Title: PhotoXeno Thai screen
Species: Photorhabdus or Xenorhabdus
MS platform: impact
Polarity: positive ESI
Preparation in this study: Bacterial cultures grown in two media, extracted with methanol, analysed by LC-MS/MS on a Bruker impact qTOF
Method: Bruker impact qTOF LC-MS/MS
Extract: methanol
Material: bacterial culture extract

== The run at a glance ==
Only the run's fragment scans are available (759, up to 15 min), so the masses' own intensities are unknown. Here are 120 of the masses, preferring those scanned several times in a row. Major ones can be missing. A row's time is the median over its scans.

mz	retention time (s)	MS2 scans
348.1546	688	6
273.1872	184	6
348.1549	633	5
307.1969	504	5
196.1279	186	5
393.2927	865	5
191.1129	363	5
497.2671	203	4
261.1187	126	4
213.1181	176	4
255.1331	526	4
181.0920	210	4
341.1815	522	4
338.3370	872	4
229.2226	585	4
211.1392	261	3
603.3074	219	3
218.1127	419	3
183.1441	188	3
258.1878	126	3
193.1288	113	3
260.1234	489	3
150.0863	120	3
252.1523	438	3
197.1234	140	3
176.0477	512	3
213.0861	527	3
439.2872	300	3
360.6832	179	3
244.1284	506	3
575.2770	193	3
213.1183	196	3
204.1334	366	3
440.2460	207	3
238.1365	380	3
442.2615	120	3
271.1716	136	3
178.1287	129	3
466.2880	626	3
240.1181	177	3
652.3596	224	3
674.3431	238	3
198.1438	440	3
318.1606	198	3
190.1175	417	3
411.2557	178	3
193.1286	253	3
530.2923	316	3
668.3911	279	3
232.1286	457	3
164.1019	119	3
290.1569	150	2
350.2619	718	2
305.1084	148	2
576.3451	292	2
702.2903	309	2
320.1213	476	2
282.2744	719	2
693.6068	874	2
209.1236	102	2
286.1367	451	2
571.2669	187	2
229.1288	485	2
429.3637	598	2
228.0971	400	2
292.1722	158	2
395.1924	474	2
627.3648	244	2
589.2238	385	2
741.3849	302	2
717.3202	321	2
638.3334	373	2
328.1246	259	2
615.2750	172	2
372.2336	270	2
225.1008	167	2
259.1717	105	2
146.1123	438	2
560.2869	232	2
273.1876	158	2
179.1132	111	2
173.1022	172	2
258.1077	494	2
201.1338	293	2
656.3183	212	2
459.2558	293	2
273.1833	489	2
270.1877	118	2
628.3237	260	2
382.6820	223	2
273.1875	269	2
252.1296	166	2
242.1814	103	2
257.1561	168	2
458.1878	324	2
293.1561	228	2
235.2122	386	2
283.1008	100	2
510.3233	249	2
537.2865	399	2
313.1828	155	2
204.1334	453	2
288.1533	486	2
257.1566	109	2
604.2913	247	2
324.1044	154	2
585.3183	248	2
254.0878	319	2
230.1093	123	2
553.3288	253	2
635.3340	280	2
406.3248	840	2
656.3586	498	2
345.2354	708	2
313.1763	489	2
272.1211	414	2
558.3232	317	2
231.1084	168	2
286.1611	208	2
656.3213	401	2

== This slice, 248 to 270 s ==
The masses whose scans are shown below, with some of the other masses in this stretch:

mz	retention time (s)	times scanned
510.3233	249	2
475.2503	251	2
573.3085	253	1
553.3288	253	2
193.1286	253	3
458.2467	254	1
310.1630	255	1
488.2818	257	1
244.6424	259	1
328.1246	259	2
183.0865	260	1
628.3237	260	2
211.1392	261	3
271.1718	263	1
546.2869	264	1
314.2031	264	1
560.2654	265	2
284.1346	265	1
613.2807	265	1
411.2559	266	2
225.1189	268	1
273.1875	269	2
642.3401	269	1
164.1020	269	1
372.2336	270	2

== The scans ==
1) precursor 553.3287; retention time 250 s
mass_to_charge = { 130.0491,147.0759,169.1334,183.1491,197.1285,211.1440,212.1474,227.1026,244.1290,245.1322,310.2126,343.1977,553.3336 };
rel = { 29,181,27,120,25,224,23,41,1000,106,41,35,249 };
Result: Tentatively CC(C)CC(N)C(=O)N1CCCC1C(=O)NC(C(=O)N1CCCC1C(=O)NC(CCC(N)=O)C(=O)O)C(C)C or a related isomer (C26H44N6O7, [M+H]+). Estimated probability 0.54.
Annotated peaks:
- 147.0759: C5H11N2O3+
- 183.1491: C10H19N2O+
- 211.1440: C11H19N2O2+
- 553.3336: precursor

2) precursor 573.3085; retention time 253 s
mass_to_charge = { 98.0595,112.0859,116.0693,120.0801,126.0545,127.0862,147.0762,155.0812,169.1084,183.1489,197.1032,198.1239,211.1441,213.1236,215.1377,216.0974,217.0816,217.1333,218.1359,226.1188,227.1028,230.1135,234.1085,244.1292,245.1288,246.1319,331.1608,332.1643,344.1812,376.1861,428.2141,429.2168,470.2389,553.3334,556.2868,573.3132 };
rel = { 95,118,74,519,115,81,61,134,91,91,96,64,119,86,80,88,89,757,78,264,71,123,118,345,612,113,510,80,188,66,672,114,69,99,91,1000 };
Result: C27H41N8O6+; most likely C27H40N8O6 as [M+H]+. No structure assigned. Estimated probability 0.93.
Annotated peaks:
- 98.0595: C5H8NO+
- 112.0859: C5H10N3+
- 116.0693: C5H10NO2+
- 126.0545: C6H8NO2+
- 127.0862: C6H11N2O+
- 147.0762: C5H11N2O3+
- 155.0812: C7H11N2O2+
- 169.1084: C7H13N4O+
- 183.1489: C10H19N2O+
- 197.1032: C8H13N4O2+
- 211.1441: C11H19N2O2+
- 215.1377: C10H19N2O3+
- 217.1333: C13H17N2O+
- 470.2389: C24H32N5O5+
- 556.2868: C27H38N7O6+ (NH3 lost)
- 573.3132: precursor

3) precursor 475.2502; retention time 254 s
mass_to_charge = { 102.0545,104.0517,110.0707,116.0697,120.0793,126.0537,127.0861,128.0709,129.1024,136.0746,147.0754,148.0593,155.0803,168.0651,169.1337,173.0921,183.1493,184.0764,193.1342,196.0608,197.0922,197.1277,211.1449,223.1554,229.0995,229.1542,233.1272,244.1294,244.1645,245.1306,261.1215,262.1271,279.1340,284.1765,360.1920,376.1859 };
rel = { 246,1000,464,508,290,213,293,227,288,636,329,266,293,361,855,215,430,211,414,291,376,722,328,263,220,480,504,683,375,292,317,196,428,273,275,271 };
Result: C24H35N4O6+; most likely C24H34N4O6 as [M+H]+. No structure assigned. A better scan would help confirm this. Estimated probability 0.89.
Annotated peaks:
- 102.0545: C4H8NO2+
- 110.0707: C5H8N3+
- 116.0697: C5H10NO2+
- 126.0537: C6H8NO2+
- 127.0861: C6H11N2O+
- 128.0709: C6H10NO2+
- 129.1024: C6H13N2O+
- 136.0746: C8H10NO+
- 147.0754: C5H11N2O3+
- 148.0593: C5H10NO4+
- 155.0803: C7H11N2O2+
- 168.0651: C8H10NO3+
- 169.1337: C9H17N2O+
- 173.0921: C7H13N2O3+
- 183.1493: C10H19N2O+
- 184.0764: C12H10NO+
- 193.1342: C11H17N2O+
- 196.0608: C9H10NO4+
- 197.0922: C9H13N2O3+
- 197.1277: C10H17N2O2+
- 229.0995: C18H13+
- 229.1542: C11H21N2O3+
- 233.1272: C13H17N2O2+
- 244.1645: C11H22N3O3+
- 261.1215: C14H17N2O3+
- 262.1271: C11H20NO6+
- 284.1765: C17H22N3O+
- 360.1920: C19H26N3O4+
- 376.1859: C19H26N3O5+ (C5H9NO lost)
Chance of each structure for C24H34N4O6 [M+H]+:
- CC(C)C(N)C(=O)N1CCCC1C(=O)NC(Cc1ccc(O)cc1)C(=O)N1CCCC1C(=O)O (in silico) (18%)
- something else (82%)

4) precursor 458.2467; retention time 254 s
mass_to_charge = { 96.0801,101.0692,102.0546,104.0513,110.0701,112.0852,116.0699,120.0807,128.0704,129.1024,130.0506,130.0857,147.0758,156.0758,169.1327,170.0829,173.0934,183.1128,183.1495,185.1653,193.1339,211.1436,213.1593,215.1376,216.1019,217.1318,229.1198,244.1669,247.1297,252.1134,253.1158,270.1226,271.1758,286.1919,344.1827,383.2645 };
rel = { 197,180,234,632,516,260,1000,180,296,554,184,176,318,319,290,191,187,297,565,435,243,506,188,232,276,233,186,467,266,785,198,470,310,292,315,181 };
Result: Fragments with one fitting formula: 116.0699 C5H10NO2+, 102.0546 C4H8NO2+, 101.0692 C4H9N2O+.

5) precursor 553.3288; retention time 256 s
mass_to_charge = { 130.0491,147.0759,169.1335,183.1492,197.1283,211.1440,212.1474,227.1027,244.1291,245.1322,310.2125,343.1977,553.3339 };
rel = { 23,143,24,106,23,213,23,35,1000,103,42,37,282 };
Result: Tentatively CC(C)CC(N)C(=O)N1CCCC1C(=O)NC(C(=O)N1CCCC1C(=O)NC(CCC(N)=O)C(=O)O)C(C)C or a related isomer (C26H44N6O7, [M+H]+). Estimated probability 0.54.
Annotated peaks:
- 147.0759: C5H11N2O3+
- 183.1492: C10H19N2O+
- 211.1440: C11H19N2O2+
- 553.3339: precursor

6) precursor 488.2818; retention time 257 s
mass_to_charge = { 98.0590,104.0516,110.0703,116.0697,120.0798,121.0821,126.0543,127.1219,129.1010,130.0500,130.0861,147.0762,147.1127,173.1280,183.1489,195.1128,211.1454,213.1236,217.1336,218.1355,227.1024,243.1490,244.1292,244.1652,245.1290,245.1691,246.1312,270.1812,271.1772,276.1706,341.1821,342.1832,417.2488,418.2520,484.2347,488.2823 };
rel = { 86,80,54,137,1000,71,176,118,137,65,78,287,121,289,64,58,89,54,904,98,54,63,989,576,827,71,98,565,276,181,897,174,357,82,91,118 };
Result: Fragments with one fitting formula: 127.1219 C7H15N2+, 116.0697 C5H10NO2+.

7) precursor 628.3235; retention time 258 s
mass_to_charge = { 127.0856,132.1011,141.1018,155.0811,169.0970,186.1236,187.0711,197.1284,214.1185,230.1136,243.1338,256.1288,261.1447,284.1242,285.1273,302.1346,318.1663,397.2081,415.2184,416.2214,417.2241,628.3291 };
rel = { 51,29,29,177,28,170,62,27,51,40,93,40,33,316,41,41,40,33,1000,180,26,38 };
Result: C27H46N7O10+; most likely C27H45N7O10 as [M+H]+. No structure assigned. Estimated probability 0.99.
Annotated peaks:
- 127.0856: C6H11N2O+
- 155.0811: C7H11N2O2+
- 186.1236: C8H16N3O2+
- 214.1185: C9H16N3O3+
- 628.3291: precursor
Chance of each structure for C27H45N7O10 [M+H]+:
- CCC(C)C(NC(=O)C(CCC(=O)O)NC(=O)CNC(=O)C1CCCN1C(=O)C(NC(=O)C(N)CC(N)=O)C(C)C)C(=O)O (in silico) (8%)
- CC(C)CC(NC(=O)C(CCC(=O)O)NC(=O)CNC(=O)C1CCCN1C(=O)C(NC(=O)C(N)CC(N)=O)C(C)C)C(=O)O (in silico) (3%)
- something else (89%)

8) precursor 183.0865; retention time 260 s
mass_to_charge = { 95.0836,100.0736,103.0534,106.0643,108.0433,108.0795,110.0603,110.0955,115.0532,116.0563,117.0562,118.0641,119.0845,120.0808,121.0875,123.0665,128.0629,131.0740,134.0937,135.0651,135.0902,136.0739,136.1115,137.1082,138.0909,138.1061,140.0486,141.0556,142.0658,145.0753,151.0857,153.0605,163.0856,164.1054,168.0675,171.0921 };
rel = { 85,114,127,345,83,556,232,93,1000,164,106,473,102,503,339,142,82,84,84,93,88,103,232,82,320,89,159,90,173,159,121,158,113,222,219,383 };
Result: Mass differences fit C2H4O2 to 123.0665.

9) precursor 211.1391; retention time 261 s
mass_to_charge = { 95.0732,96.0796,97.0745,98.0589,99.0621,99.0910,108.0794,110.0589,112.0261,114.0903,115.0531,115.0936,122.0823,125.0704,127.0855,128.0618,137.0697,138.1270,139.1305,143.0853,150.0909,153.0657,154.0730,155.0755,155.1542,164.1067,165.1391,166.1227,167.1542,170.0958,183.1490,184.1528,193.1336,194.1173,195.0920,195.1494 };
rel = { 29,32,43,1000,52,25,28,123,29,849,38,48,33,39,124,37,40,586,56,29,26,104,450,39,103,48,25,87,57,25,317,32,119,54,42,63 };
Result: Fragments with one fitting formula: 155.1542 C9H19N2+.

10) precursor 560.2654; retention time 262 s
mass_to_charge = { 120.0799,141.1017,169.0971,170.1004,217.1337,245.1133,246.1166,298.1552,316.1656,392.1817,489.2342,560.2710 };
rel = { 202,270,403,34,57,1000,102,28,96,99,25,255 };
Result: Likely CC(N)C(=O)N1CCCC1C(=O)NC(Cc1ccccc1)C(=O)N1CCCC1C(=O)NC(CCC(=O)O)C(=O)O or a close isomer (C27H37N5O8, [M+H]+). Estimated probability 0.78. Class: Polypeptides.
Annotated peaks:
- 141.1017: C7H13N2O+
- 169.0971: C8H13N2O2+
- 217.1337: C13H17N2O+
- 560.2710: precursor

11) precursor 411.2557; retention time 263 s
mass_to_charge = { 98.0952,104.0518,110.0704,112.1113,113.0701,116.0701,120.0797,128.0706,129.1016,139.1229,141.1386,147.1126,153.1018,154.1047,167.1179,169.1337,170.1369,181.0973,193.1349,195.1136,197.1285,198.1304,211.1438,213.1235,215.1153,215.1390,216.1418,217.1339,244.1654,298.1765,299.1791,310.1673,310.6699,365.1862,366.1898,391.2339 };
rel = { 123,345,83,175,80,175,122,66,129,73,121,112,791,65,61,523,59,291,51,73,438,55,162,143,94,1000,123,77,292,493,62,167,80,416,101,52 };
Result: C20H35N4O5+; most likely C20H34N4O5 as [M+H]+. No structure assigned. Estimated probability 0.82.
Annotated peaks:
- 98.0952: C6H12N+
- 110.0704: C5H8N3+
- 112.1113: C7H14N+
- 113.0701: C5H9N2O+
- 116.0701: C5H10NO2+
- 128.0706: C6H10NO2+
- 129.1016: C6H13N2O+
- 139.1229: C8H15N2+
- 141.1386: C8H17N2+
- 147.1126: C6H15N2O2+
- 153.1018: C8H13N2O+
- 167.1179: C9H15N2O+
- 169.1337: C9H17N2O+
- 181.0973: C9H13N2O2+
- 197.1285: C10H17N2O2+
- 211.1438: C11H19N2O2+
- 213.1235: C10H17N2O3+
- 215.1153: C13H15N2O+
- 215.1390: C10H19N2O3+
- 217.1339: C13H17N2O+

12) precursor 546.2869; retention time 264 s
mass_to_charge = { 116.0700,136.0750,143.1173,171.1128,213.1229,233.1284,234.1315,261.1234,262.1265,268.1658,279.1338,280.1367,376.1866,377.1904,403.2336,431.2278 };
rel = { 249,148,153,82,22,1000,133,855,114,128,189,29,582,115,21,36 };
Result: C27H40N5O7+; most likely C27H39N5O7 as [M+H]+. No structure assigned. Estimated probability 1.00.
Annotated peaks:
- 116.0700: C5H10NO2+
- 136.0750: C8H10NO+
- 143.1173: C7H15N2O+
- 171.1128: C8H15N2O2+
Chance of each structure for C27H39N5O7 [M+H]+:
- CC(N)C(=O)NC(C(=O)N1CCCC1C(=O)NC(Cc1ccc(O)cc1)C(=O)N1CCCC1C(=O)O)C(C)C (9%)
- CCC(C)C(NC(=O)CN)C(=O)N1CCCC1C(=O)NC(Cc1ccc(O)cc1)C(=O)N1CCCC1C(=O)O (in silico) (3%)
- something else (88%)

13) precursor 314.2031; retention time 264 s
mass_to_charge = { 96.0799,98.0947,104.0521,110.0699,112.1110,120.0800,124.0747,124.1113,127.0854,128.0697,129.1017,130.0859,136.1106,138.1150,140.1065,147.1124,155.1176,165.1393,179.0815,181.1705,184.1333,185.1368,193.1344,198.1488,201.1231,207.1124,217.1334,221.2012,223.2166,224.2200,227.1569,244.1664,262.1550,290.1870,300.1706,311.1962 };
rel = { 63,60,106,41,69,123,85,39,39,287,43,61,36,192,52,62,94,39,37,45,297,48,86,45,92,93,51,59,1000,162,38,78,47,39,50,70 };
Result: Composition C15H28N3O4+; not identified further. A better scan would help confirm this. Estimated probability 0.94.
Annotated peaks:
- 96.0799: C6H10N+
- 98.0947: C6H12N+
- 110.0699: C5H8N3+
- 112.1110: C7H14N+
- 124.0747: C7H10NO+
- 128.0697: C6H10NO2+
- 129.1017: C6H13N2O+
- 130.0859: C6H12NO2+
- 140.1065: C8H14NO+
- 147.1124: C6H15N2O2+
- 155.1176: C8H15N2O+
- 181.1705: C11H21N2+
- 184.1333: C10H18NO2+
- 193.1344: C11H17N2O+
- 198.1488: C11H20NO2+
- 201.1231: C9H17N2O3+
- 217.1334: C13H17N2O+
- 221.2012: C14H25N2+ (CH3NO4 lost)
- 223.2166: C14H27N2+ (CHNO4 lost)
- 244.1664: C11H22N3O3+ (C4H6O lost)
- 262.1550: C14H20N3O2+

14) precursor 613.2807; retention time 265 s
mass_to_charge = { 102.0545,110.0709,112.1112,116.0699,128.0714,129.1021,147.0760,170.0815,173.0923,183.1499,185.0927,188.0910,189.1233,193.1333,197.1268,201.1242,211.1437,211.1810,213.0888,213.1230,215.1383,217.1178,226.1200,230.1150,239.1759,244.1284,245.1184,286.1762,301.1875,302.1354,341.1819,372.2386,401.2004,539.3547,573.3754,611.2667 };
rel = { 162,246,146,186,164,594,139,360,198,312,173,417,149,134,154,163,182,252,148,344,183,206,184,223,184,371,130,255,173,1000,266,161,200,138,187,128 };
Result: Fragments with one fitting formula: 128.0714 C6H10NO2+, 116.0699 C5H10NO2+, 112.1112 C7H14N+, 102.0545 C4H8NO2+.

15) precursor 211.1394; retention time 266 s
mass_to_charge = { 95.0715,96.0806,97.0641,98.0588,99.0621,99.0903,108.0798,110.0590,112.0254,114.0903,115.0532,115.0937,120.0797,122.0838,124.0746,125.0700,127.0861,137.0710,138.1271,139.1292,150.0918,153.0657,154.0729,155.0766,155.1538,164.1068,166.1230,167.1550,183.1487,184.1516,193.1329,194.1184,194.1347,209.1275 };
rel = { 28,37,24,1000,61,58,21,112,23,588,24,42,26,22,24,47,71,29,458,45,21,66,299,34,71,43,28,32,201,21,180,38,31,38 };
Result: Fragments with one fitting formula: 155.1538 C9H19N2+, 99.0903 C5H11N2+.

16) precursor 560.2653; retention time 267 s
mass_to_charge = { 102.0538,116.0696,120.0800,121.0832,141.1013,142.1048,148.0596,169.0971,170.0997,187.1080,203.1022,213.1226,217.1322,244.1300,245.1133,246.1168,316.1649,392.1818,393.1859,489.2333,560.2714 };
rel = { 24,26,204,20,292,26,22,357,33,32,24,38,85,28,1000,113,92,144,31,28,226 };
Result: Likely CC(N)C(=O)N1CCCC1C(=O)NC(Cc1ccccc1)C(=O)N1CCCC1C(=O)NC(CCC(=O)O)C(=O)O or a close isomer (C27H37N5O8, [M+H]+). Estimated probability 0.77.
Annotated peaks:
- 141.1013: C7H13N2O+
- 169.0971: C8H13N2O2+
- 217.1322: C13H17N2O+
- 560.2714: precursor

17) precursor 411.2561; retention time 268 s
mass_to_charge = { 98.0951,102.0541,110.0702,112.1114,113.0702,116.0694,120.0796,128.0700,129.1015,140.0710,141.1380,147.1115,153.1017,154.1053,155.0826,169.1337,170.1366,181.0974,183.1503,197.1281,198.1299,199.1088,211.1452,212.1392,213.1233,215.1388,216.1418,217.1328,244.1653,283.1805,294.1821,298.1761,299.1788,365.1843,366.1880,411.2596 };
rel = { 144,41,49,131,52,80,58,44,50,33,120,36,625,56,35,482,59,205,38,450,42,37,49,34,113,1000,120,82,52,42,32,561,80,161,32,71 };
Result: C20H35N4O5+; most likely C20H34N4O5 as [M+H]+. No structure assigned. Estimated probability 0.85.
Annotated peaks:
- 98.0951: C6H12N+
- 102.0541: C4H8NO2+
- 110.0702: C5H8N3+
- 112.1114: C7H14N+
- 113.0702: C5H9N2O+
- 116.0694: C5H10NO2+
- 128.0700: C6H10NO2+
- 129.1015: C6H13N2O+
- 141.1380: C8H17N2+
- 153.1017: C8H13N2O+
- 169.1337: C9H17N2O+
- 181.0974: C9H13N2O2+
- 197.1281: C10H17N2O2+
- 213.1233: C10H17N2O3+
- 215.1388: C10H19N2O3+
- 217.1328: C13H17N2O+
- 283.1805: C18H23N2O+
- 411.2596: precursor

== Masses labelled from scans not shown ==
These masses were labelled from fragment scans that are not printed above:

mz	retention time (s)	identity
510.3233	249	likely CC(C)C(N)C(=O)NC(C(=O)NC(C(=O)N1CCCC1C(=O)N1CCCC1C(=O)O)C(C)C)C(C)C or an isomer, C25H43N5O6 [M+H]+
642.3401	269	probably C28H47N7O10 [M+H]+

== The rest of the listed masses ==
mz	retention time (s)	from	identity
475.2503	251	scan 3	probably C24H34N4O6 [M+H]+
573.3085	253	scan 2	probably C27H40N8O6 [M+H]+
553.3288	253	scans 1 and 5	tentatively CC(C)CC(N)C(=O)N1CCCC1C(=O)NC(C(=O)N1CCCC1C(=O)NC(CCC(N)=O)C(=O)O)C(C)C or an isomer, C26H44N6O7 [M+H]+
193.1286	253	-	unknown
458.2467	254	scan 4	unknown
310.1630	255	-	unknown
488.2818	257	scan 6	unknown
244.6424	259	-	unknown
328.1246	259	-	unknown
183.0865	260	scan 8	unknown
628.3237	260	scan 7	probably C27H45N7O10 [M+H]+
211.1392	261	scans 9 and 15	unknown
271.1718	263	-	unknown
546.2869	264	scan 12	probably C27H39N5O7 [M+H]+
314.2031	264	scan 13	probably C15H28N3O4+
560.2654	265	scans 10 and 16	likely CC(N)C(=O)N1CCCC1C(=O)NC(Cc1ccccc1)C(=O)N1CCCC1C(=O)NC(CCC(=O)O)C(=O)O or an isomer, C27H37N5O8 [M+H]+
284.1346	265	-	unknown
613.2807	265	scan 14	unknown
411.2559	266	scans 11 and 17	probably C20H34N4O5 [M+H]+
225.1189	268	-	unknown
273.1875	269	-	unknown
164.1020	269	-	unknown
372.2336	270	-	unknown